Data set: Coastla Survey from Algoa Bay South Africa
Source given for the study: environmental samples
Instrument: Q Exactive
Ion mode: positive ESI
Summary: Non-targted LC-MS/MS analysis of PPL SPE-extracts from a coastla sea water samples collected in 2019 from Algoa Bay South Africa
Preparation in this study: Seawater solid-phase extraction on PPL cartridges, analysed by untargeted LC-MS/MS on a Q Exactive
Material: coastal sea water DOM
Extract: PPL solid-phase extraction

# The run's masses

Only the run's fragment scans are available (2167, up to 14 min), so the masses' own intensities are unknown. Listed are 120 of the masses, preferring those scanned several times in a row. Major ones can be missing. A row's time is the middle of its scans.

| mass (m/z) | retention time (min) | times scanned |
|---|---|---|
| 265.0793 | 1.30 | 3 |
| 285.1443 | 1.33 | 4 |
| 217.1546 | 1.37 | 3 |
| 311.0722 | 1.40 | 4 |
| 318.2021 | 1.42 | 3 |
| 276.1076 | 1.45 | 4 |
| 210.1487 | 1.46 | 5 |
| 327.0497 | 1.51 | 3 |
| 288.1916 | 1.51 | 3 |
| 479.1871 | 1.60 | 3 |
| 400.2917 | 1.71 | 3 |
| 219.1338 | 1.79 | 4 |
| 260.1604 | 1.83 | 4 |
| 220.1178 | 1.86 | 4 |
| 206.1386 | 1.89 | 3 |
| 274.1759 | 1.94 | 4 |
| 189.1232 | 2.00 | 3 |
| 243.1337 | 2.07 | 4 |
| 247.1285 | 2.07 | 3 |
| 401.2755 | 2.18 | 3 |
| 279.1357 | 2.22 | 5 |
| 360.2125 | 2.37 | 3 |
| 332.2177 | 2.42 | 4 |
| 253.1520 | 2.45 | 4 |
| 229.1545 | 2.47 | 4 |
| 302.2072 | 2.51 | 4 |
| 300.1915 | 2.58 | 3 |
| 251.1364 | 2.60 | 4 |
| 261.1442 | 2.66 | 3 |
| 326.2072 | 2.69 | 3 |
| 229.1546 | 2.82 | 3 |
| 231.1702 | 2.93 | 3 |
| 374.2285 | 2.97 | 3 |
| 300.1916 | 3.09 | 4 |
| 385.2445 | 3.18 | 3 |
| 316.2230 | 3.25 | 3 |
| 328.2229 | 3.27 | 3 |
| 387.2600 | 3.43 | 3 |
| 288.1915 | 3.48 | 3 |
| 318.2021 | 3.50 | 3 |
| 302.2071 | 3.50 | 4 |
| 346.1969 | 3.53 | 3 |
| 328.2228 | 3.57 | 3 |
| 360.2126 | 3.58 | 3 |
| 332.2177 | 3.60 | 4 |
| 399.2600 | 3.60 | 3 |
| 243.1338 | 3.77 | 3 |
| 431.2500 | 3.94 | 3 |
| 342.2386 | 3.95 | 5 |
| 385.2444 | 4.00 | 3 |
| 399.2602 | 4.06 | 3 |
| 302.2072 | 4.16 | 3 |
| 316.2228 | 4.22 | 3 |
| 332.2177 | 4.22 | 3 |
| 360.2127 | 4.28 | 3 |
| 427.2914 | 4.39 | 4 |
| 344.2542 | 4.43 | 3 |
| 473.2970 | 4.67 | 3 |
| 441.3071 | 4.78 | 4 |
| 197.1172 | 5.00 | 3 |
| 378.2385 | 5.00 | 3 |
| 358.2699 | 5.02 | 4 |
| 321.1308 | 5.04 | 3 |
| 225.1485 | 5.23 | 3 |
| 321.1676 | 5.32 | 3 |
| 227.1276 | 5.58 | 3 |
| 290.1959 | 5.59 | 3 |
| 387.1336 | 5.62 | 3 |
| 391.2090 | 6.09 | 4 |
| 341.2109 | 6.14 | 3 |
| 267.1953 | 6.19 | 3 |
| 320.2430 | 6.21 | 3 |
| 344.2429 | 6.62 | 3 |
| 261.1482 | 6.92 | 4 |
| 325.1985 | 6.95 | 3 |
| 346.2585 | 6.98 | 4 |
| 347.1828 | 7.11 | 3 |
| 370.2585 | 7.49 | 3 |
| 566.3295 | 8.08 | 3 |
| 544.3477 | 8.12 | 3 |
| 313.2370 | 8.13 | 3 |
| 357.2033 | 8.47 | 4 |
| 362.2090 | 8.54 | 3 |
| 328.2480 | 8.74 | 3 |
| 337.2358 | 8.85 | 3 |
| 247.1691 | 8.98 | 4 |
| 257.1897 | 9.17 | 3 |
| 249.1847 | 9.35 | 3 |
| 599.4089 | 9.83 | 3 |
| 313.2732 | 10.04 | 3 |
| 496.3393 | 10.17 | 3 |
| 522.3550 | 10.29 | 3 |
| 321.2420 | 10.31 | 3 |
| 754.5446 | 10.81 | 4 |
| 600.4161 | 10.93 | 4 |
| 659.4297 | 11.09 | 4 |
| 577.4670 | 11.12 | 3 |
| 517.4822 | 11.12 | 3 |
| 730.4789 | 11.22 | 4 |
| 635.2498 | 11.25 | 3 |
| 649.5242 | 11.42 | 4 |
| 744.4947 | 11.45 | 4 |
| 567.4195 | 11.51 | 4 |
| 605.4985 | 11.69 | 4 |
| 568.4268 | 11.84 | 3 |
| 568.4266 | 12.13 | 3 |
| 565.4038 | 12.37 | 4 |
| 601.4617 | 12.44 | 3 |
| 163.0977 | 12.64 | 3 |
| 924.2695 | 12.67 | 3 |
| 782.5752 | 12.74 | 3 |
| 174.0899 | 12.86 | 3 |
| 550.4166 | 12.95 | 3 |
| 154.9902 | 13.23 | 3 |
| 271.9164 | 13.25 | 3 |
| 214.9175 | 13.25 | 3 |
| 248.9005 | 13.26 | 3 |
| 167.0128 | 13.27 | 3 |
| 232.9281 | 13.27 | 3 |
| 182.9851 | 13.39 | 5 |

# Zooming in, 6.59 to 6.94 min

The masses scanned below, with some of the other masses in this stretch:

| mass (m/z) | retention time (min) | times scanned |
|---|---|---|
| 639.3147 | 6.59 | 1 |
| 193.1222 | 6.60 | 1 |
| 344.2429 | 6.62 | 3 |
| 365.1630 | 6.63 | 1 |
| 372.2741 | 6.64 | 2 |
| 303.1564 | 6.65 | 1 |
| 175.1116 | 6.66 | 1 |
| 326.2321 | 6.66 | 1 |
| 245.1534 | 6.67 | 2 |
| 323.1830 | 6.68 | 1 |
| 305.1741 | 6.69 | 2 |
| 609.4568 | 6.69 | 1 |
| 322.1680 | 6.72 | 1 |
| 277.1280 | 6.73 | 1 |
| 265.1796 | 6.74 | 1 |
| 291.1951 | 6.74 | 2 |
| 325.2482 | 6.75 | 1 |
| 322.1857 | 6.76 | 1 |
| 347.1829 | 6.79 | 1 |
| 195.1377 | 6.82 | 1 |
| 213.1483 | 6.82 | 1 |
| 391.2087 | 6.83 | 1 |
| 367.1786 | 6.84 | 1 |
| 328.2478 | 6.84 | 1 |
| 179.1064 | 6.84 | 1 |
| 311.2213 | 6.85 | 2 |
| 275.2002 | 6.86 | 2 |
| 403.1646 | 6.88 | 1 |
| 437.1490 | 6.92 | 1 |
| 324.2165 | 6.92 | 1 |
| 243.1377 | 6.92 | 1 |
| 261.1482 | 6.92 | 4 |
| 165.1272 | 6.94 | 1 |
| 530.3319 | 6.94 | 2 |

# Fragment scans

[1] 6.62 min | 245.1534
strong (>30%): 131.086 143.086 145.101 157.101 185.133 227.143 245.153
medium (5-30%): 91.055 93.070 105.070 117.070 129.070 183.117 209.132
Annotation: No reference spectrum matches. Formula: undetermined. Neutral losses: H2O to 227.143, 2 H2O to 209.132, C2H4O2 to 185.133. By mass alone: 157.101 C12H13+, 145.101 C11H13+, 143.086 C11H11+, 131.086 C10H11+, 129.070 C10H9+, 117.070 C9H9+, 105.070 C8H9+, 93.070 C7H9+, 91.055 C7H7+. Possible markers: 91.055 (benzyl or tropylium).

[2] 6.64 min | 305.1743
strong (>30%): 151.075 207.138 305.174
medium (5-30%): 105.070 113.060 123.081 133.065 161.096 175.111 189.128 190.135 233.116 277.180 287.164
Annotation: Ion formula C18H25O4+; adduct and structure open.
Peaks: 105.070 = C8H9+ | 113.060 = C6H9O2+ | 123.081 = C8H11O+ | 133.065 = C9H9O+ | 151.075 = C9H11O2+ | 161.096 = C11H13O+ | 175.111 = C12H15O+ | 189.128 = C13H17O+ | 190.135 = C13H18O+• | 207.138 = C13H19O2+ | 277.180 = C17H25O3+ | 287.164 = C18H23O3+ | 305.174 = C18H25O4+ precursor

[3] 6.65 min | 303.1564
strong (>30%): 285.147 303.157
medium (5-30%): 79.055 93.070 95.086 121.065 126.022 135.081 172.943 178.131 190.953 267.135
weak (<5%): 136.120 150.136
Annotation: Best ion formula, uncertain: C16H24NaO4+.
Peaks: 79.055 = C6H7+ | 93.070 = C7H9+ | 95.086 = C7H11+ | 121.065 = C8H9O+ | 135.081 = C9H11O+ | 285.147 = C16H22NaO3+ | 303.157 = C16H24NaO4+ precursor
Candidates for C16H24O4 [M+Na]+, with the chance of each: CC1CCCC=CC2CC(O)CC2(O)CC=CC(=O)O1 0.11 | none of these 0.89

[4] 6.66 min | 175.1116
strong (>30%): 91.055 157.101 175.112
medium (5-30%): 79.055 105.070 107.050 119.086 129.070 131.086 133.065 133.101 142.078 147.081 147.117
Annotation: Ion formula C12H15O+; adduct and structure open.
Peaks: 79.055 = C6H7+ | 91.055 = C7H7+ | 105.070 = C8H9+ | 107.050 = C7H7O+ | 119.086 = C9H11+ | 129.070 = C10H9+ | 131.086 = C10H11+ | 133.065 = C9H9O+ | 133.101 = C10H13+ | 142.078 = C11H10+• | 147.081 = C10H11O+ | 147.117 = C11H15+ | 157.101 = C12H13+ | 175.112 = C12H15O+ precursor

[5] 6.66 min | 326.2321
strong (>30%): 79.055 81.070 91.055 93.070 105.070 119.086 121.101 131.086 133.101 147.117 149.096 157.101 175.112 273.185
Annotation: Ion C18H32NO4+, likely [M+NH4]+ of C18H28O4; structure open.
Peaks: 79.055 = C6H7+ | 81.070 = C6H9+ | 91.055 = C7H7+ | 93.070 = C7H9+ | 105.070 = C8H9+ | 119.086 = C9H11+ | 131.086 = C10H11+ | 133.101 = C10H13+ | 147.117 = C11H15+ | 149.096 = C10H13O+ | 157.101 = C12H13+ | 175.112 = C12H15O+ | 273.185 = C18H25O2+

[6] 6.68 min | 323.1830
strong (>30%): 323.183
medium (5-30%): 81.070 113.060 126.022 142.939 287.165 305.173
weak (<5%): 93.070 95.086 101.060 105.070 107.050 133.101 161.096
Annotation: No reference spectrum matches. Formula: undetermined. Neutral losses: H2O to 305.173. By mass alone: 133.101 C10H13+, 113.060 C6H9O2+, 107.050 C7H7O+, 105.070 C8H9+, 101.060 C5H9O2+, 95.086 C7H11+, 93.070 C7H9+, 81.070 C6H9+.

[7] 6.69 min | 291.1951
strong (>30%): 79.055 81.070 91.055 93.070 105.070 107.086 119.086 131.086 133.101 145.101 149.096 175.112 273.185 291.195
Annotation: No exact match. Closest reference: FA 18:4+1O, CCC=CCC1C(=O)C=CC1CCCCCCCC(=O)O ([M+H-H2O]+ 275.2006), shifted by +15.9949 (+O). That gives C18H27O3+. Suggests an extra oxygen (hydroxylated or oxidized form). Treat the relationship as a lead only.
Peaks: 79.055 = C6H7+ | 81.070 = C6H9+ | 91.055 = C7H7+ | 93.070 = C7H9+ | 105.070 = C8H9+ | 107.086 = C8H11+ | 119.086 = C9H11+ | 131.086 = C10H11+ | 133.101 = C10H13+ | 145.101 = C11H13+ | 149.096 = C10H13O+ | 175.112 = C12H15O+ | 273.185 = C18H25O2+ | 291.195 = C18H27O3+ precursor

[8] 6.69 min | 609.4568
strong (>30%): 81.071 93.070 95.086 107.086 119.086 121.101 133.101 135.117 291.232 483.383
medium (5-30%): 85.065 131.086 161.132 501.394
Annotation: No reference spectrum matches. Formula: undetermined. By mass alone: 161.132 C12H17+, 135.117 C10H15+, 133.101 C10H13+, 131.086 C10H11+, 119.086 C9H11+, 107.086 C8H11+, 95.086 C7H11+, 93.070 C7H9+, 85.065 C5H9O+.

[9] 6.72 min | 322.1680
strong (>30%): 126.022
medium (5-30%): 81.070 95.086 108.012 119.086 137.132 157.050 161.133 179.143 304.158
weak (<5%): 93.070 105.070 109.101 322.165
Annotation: Ion C14H28NO5S+, likely [M+H]+ of C14H27NO5S; structure open. Class: Fatty Acyls.
Peaks: 81.070 = C6H9+ | 95.086 = C7H11+ | 108.012 = C2H6NO2S+ | 109.101 = C8H13+ | 119.086 = C9H11+ | 126.022 = C2H8NO3S+ | 137.132 = C10H17+ | 157.050 = C7H9O4+ | 161.133 = C12H17+ | 179.143 = C12H19O+ | 304.158 = C14H26NO4S+ | 322.165 = C14H28NO5S+ precursor
Candidates for C14H27NO5S [M+H]+, with the chance of each: CC(=O)CCCCCCCCCC(=O)NCCS(=O)(=O)O (in silico) 0.17 | none of these 0.83

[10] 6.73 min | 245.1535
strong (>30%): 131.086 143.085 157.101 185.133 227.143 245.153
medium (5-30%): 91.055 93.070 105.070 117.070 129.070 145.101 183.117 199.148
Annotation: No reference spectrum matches. Formula: undetermined. Neutral losses: H2O to 227.143, CH2O2 to 199.148, C2H4O2 to 185.133. By mass alone: 157.101 C12H13+, 145.101 C11H13+, 143.085 C11H11+, 131.086 C10H11+, 129.070 C10H9+, 117.070 C9H9+, 105.070 C8H9+, 93.070 C7H9+, 91.055 C7H7+. Possible markers: 91.055 (benzyl or tropylium).

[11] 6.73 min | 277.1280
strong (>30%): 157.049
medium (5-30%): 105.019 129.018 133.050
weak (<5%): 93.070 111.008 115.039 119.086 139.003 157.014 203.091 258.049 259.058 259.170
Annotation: [M+H]+, C12H20O7, CCOC(=O)CC(O)(CC(=O)OCC)C(=O)OCC, Triethyl citrate [level 2]. Belongs to Organic acids and derivatives > Carboxylic acids and derivatives.
Peaks: 105.019 = C3H5O4+ | 111.008 = C5H3O3+ | 115.039 = C5H7O3+ | 129.018 = C5H5O4+ | 133.050 = C5H9O4+ | 157.049 = C7H9O4+ | 203.091 = C9H15O5+

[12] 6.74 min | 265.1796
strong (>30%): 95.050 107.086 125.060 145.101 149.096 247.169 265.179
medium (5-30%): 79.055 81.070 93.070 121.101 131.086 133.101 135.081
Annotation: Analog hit: FA 18:3;O2 | [M+H-H2O]+ | delta -28.0313 | -C2H4. That gives C16H25O3+. The link is tentative.
Peaks: 79.055 = C6H7+ | 81.070 = C6H9+ | 93.070 = C7H9+ | 95.050 = C6H7O+ | 107.086 = C8H11+ | 125.060 = C7H9O2+ | 131.086 = C10H11+ | 133.101 = C10H13+ | 135.081 = C9H11O+ | 145.101 = C11H13+ | 149.096 = C10H13O+ | 247.169 = C16H23O2+ | 265.179 = C16H25O3+ precursor

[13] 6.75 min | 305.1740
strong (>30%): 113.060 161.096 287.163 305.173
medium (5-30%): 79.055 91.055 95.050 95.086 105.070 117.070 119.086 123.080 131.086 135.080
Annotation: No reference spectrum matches. Formula: undetermined. Neutral losses: H2O to 287.163. By mass alone: 161.096 C11H13O+, 135.080 C9H11O+, 131.086 C10H11+, 123.080 C8H11O+, 119.086 C9H11+, 117.070 C9H9+, 113.060 C6H9O2+, 105.070 C8H9+, 95.086 C7H11+, 95.050 C6H7O+, 91.055 C7H7+. Possible markers: 91.055 (benzyl or tropylium).

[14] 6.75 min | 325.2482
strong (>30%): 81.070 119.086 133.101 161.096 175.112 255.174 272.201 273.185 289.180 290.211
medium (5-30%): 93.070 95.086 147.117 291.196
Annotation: Best ion formula, uncertain: C18H33N2O3+. This spectrum alone may not be enough to confirm it.
Peaks: 81.070 = C6H9+ | 93.070 = C7H9+ | 95.086 = C7H11+ | 119.086 = C9H11+ | 133.101 = C10H13+ | 147.117 = C11H15+ | 161.096 = C11H13O+ | 175.112 = C12H15O+ | 272.201 = C18H26NO+ | 290.211 = C18H28NO2+

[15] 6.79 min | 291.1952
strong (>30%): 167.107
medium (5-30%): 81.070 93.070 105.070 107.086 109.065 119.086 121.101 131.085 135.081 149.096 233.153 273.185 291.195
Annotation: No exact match. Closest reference: Dihydroartemisinin, CC1CCC2C(C)C(O)OC3OC4(C)CCC1C32OO4 ([M+H-2H2O]+ 249.1485), shifted by +42.0470 (+C3H6). Ion formula C18H27O3+. Treat the relationship as a lead only.
Peaks: 81.070 = C6H9+ | 93.070 = C7H9+ | 105.070 = C8H9+ | 107.086 = C8H11+ | 109.065 = C7H9O+ | 119.086 = C9H11+ | 131.085 = C10H11+ | 135.081 = C9H11O+ | 149.096 = C10H13O+ | 167.107 = C10H15O2+ | 233.153 = C15H21O2+ | 273.185 = C18H25O2+ | 291.195 = C18H27O3+ precursor

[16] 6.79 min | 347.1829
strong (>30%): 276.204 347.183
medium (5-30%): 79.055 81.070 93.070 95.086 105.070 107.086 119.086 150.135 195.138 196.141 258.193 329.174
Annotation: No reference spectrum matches. Formula: undetermined. By mass alone: 119.086 C9H11+, 107.086 C8H11+, 105.070 C8H9+, 95.086 C7H11+, 93.070 C7H9+, 81.070 C6H9+, 79.055 C6H7+.

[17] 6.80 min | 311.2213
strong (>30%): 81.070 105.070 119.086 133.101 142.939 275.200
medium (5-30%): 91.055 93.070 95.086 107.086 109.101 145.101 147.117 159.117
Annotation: Ion formula C18H31O4+; adduct and structure open. Class: Fatty Acyls.
Peaks: 81.070 = C6H9+ | 91.055 = C7H7+ | 93.070 = C7H9+ | 95.086 = C7H11+ | 105.070 = C8H9+ | 107.086 = C8H11+ | 109.101 = C8H13+ | 119.086 = C9H11+ | 133.101 = C10H13+ | 145.101 = C11H13+ | 147.117 = C11H15+ | 159.117 = C12H15+ | 275.200 = C18H27O2+

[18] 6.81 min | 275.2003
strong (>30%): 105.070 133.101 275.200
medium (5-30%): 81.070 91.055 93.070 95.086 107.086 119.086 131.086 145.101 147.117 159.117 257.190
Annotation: Ion formula C18H27O2+; adduct and structure open. Class: Fatty Acyls. May be an in-source fragment.
Peaks: 81.070 = C6H9+ | 91.055 = C7H7+ | 93.070 = C7H9+ | 95.086 = C7H11+ | 105.070 = C8H9+ | 107.086 = C8H11+ | 119.086 = C9H11+ | 131.086 = C10H11+ | 133.101 = C10H13+ | 145.101 = C11H13+ | 147.117 = C11H15+ | 159.117 = C12H15+ | 257.190 = C18H25O+ | 275.200 = C18H27O2+ precursor

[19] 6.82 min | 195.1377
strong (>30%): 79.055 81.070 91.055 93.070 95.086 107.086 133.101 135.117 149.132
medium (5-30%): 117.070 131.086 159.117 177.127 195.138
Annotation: Ion formula C12H19O2+; adduct and structure open.
Peaks: 79.055 = C6H7+ | 81.070 = C6H9+ | 91.055 = C7H7+ | 93.070 = C7H9+ | 95.086 = C7H11+ | 107.086 = C8H11+ | 117.070 = C9H9+ | 131.086 = C10H11+ | 133.101 = C10H13+ | 135.117 = C10H15+ | 149.132 = C11H17+ | 159.117 = C12H15+ | 177.127 = C12H17O+ | 195.138 = C12H19O2+ precursor

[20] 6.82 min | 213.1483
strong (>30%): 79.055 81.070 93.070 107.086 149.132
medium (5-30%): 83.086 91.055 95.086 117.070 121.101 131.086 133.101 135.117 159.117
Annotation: Ion formula C12H21O3+; adduct and structure open.
Peaks: 79.055 = C6H7+ | 81.070 = C6H9+ | 83.086 = C6H11+ | 91.055 = C7H7+ | 93.070 = C7H9+ | 95.086 = C7H11+ | 107.086 = C8H11+ | 117.070 = C9H9+ | 131.086 = C10H11+ | 133.101 = C10H13+ | 135.117 = C10H15+ | 149.132 = C11H17+ | 159.117 = C12H15+

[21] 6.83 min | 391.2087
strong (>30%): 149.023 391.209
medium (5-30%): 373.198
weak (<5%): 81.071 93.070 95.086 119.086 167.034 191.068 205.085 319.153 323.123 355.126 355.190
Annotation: Best ion formula, uncertain: C20H32NaO6+.
Peaks: 149.023 = C8H5O3+ | 167.034 = C8H7O4+ | 319.153 = C16H24NaO5+ | 373.198 = C20H30NaO5+ | 391.209 = C20H32NaO6+ precursor

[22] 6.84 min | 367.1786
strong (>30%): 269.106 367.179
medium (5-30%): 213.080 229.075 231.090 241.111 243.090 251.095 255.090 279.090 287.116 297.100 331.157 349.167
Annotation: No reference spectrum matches. Formula: undetermined. Neutral losses: 2 H2O to 331.157.

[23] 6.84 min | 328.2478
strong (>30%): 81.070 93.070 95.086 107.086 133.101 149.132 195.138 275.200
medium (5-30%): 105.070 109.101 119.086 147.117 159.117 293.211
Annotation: Ion formula C18H34NO4+; adduct and structure open.
Peaks: 81.070 = C6H9+ | 93.070 = C7H9+ | 95.086 = C7H11+ | 105.070 = C8H9+ | 107.086 = C8H11+ | 109.101 = C8H13+ | 119.086 = C9H11+ | 133.101 = C10H13+ | 147.117 = C11H15+ | 149.132 = C11H17+ | 159.117 = C12H15+ | 195.138 = C12H19O2+ | 275.200 = C18H27O2+ | 293.211 = C18H29O3+

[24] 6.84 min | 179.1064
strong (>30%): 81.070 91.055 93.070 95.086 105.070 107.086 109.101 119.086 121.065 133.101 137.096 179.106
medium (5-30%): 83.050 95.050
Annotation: Ion formula C11H15O2+; adduct and structure open.
Peaks: 81.070 = C6H9+ | 83.050 = C5H7O+ | 91.055 = C7H7+ | 93.070 = C7H9+ | 95.050 = C6H7O+ | 95.086 = C7H11+ | 105.070 = C8H9+ | 107.086 = C8H11+ | 109.101 = C8H13+ | 119.086 = C9H11+ | 121.065 = C8H9O+ | 133.101 = C10H13+ | 137.096 = C9H13O+ | 179.106 = C11H15O2+ precursor

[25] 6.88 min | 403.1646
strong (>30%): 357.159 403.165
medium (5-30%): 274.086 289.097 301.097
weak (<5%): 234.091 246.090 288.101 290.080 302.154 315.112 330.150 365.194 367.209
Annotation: Best ion formula, uncertain: C24H23N2O4+.
Peaks: 274.086 = C18H12NO2+ | 289.097 = C18H13N2O2+ | 301.097 = C19H13N2O2+ | 315.112 = C20H15N2O2+ | 357.159 = C23H21N2O2+ | 403.165 = C24H23N2O4+ precursor

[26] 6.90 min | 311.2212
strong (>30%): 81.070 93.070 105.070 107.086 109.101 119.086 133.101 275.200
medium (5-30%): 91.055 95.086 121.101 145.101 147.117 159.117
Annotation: Ion formula C18H31O4+; adduct and structure open. Class: Fatty Acyls.
Peaks: 81.070 = C6H9+ | 91.055 = C7H7+ | 93.070 = C7H9+ | 95.086 = C7H11+ | 105.070 = C8H9+ | 107.086 = C8H11+ | 109.101 = C8H13+ | 119.086 = C9H11+ | 133.101 = C10H13+ | 145.101 = C11H13+ | 147.117 = C11H15+ | 159.117 = C12H15+ | 275.200 = C18H27O2+

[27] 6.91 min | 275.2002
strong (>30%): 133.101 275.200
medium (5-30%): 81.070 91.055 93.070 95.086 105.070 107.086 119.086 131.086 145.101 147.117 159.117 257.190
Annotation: Ion formula C18H27O2+; adduct and structure open. Class: Fatty Acyls. May be an in-source fragment.
Peaks: 81.070 = C6H9+ | 91.055 = C7H7+ | 93.070 = C7H9+ | 95.086 = C7H11+ | 105.070 = C8H9+ | 107.086 = C8H11+ | 119.086 = C9H11+ | 131.086 = C10H11+ | 133.101 = C10H13+ | 145.101 = C11H13+ | 147.117 = C11H15+ | 159.117 = C12H15+ | 257.190 = C18H25O+ | 275.200 = C18H27O2+ precursor

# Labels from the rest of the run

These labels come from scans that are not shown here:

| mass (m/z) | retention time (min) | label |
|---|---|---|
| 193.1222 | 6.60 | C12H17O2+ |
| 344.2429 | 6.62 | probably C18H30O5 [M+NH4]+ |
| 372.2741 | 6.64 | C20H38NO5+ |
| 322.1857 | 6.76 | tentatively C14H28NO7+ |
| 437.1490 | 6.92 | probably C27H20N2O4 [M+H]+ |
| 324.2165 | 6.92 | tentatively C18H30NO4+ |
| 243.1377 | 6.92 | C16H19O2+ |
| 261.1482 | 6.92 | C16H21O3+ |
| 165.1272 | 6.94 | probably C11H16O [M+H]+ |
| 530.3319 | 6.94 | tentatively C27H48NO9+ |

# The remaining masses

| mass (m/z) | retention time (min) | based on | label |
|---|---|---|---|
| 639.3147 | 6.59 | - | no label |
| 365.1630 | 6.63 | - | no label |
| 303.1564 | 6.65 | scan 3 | tentatively C16H24NaO4+ |
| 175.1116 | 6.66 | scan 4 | C12H15O+ |
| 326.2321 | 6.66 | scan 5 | probably C18H28O4 [M+NH4]+ |
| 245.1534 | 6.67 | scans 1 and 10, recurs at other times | no label (perhaps background, or a peak's tail) |
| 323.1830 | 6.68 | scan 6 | no label |
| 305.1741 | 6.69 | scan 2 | C18H25O4+ |
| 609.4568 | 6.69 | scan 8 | no label |
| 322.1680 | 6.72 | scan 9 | probably C14H27NO5S [M+H]+ |
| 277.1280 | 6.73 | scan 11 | putatively Triethyl citrate, C12H20O7 [M+H]+, usually a lab contaminant |
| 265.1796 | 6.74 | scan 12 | C16H25O3+ |
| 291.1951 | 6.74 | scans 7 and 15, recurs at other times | C18H27O3+ (perhaps background, or a peak's tail) |
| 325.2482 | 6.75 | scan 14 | tentatively C18H33N2O3+ |
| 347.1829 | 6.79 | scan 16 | no label |
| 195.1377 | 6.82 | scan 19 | C12H19O2+ |
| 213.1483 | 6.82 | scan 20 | C12H21O3+ |
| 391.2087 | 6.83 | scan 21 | tentatively C20H32NaO6+ |
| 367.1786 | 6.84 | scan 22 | no label |
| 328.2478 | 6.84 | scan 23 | C18H34NO4+ |
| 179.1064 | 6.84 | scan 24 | C11H15O2+ |
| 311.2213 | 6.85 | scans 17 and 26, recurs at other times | C18H31O4+ (perhaps background, or a peak's tail) |
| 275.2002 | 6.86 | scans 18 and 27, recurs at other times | C18H27O2+ (perhaps background, or a peak's tail) |
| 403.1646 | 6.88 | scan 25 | tentatively C24H23N2O4+ |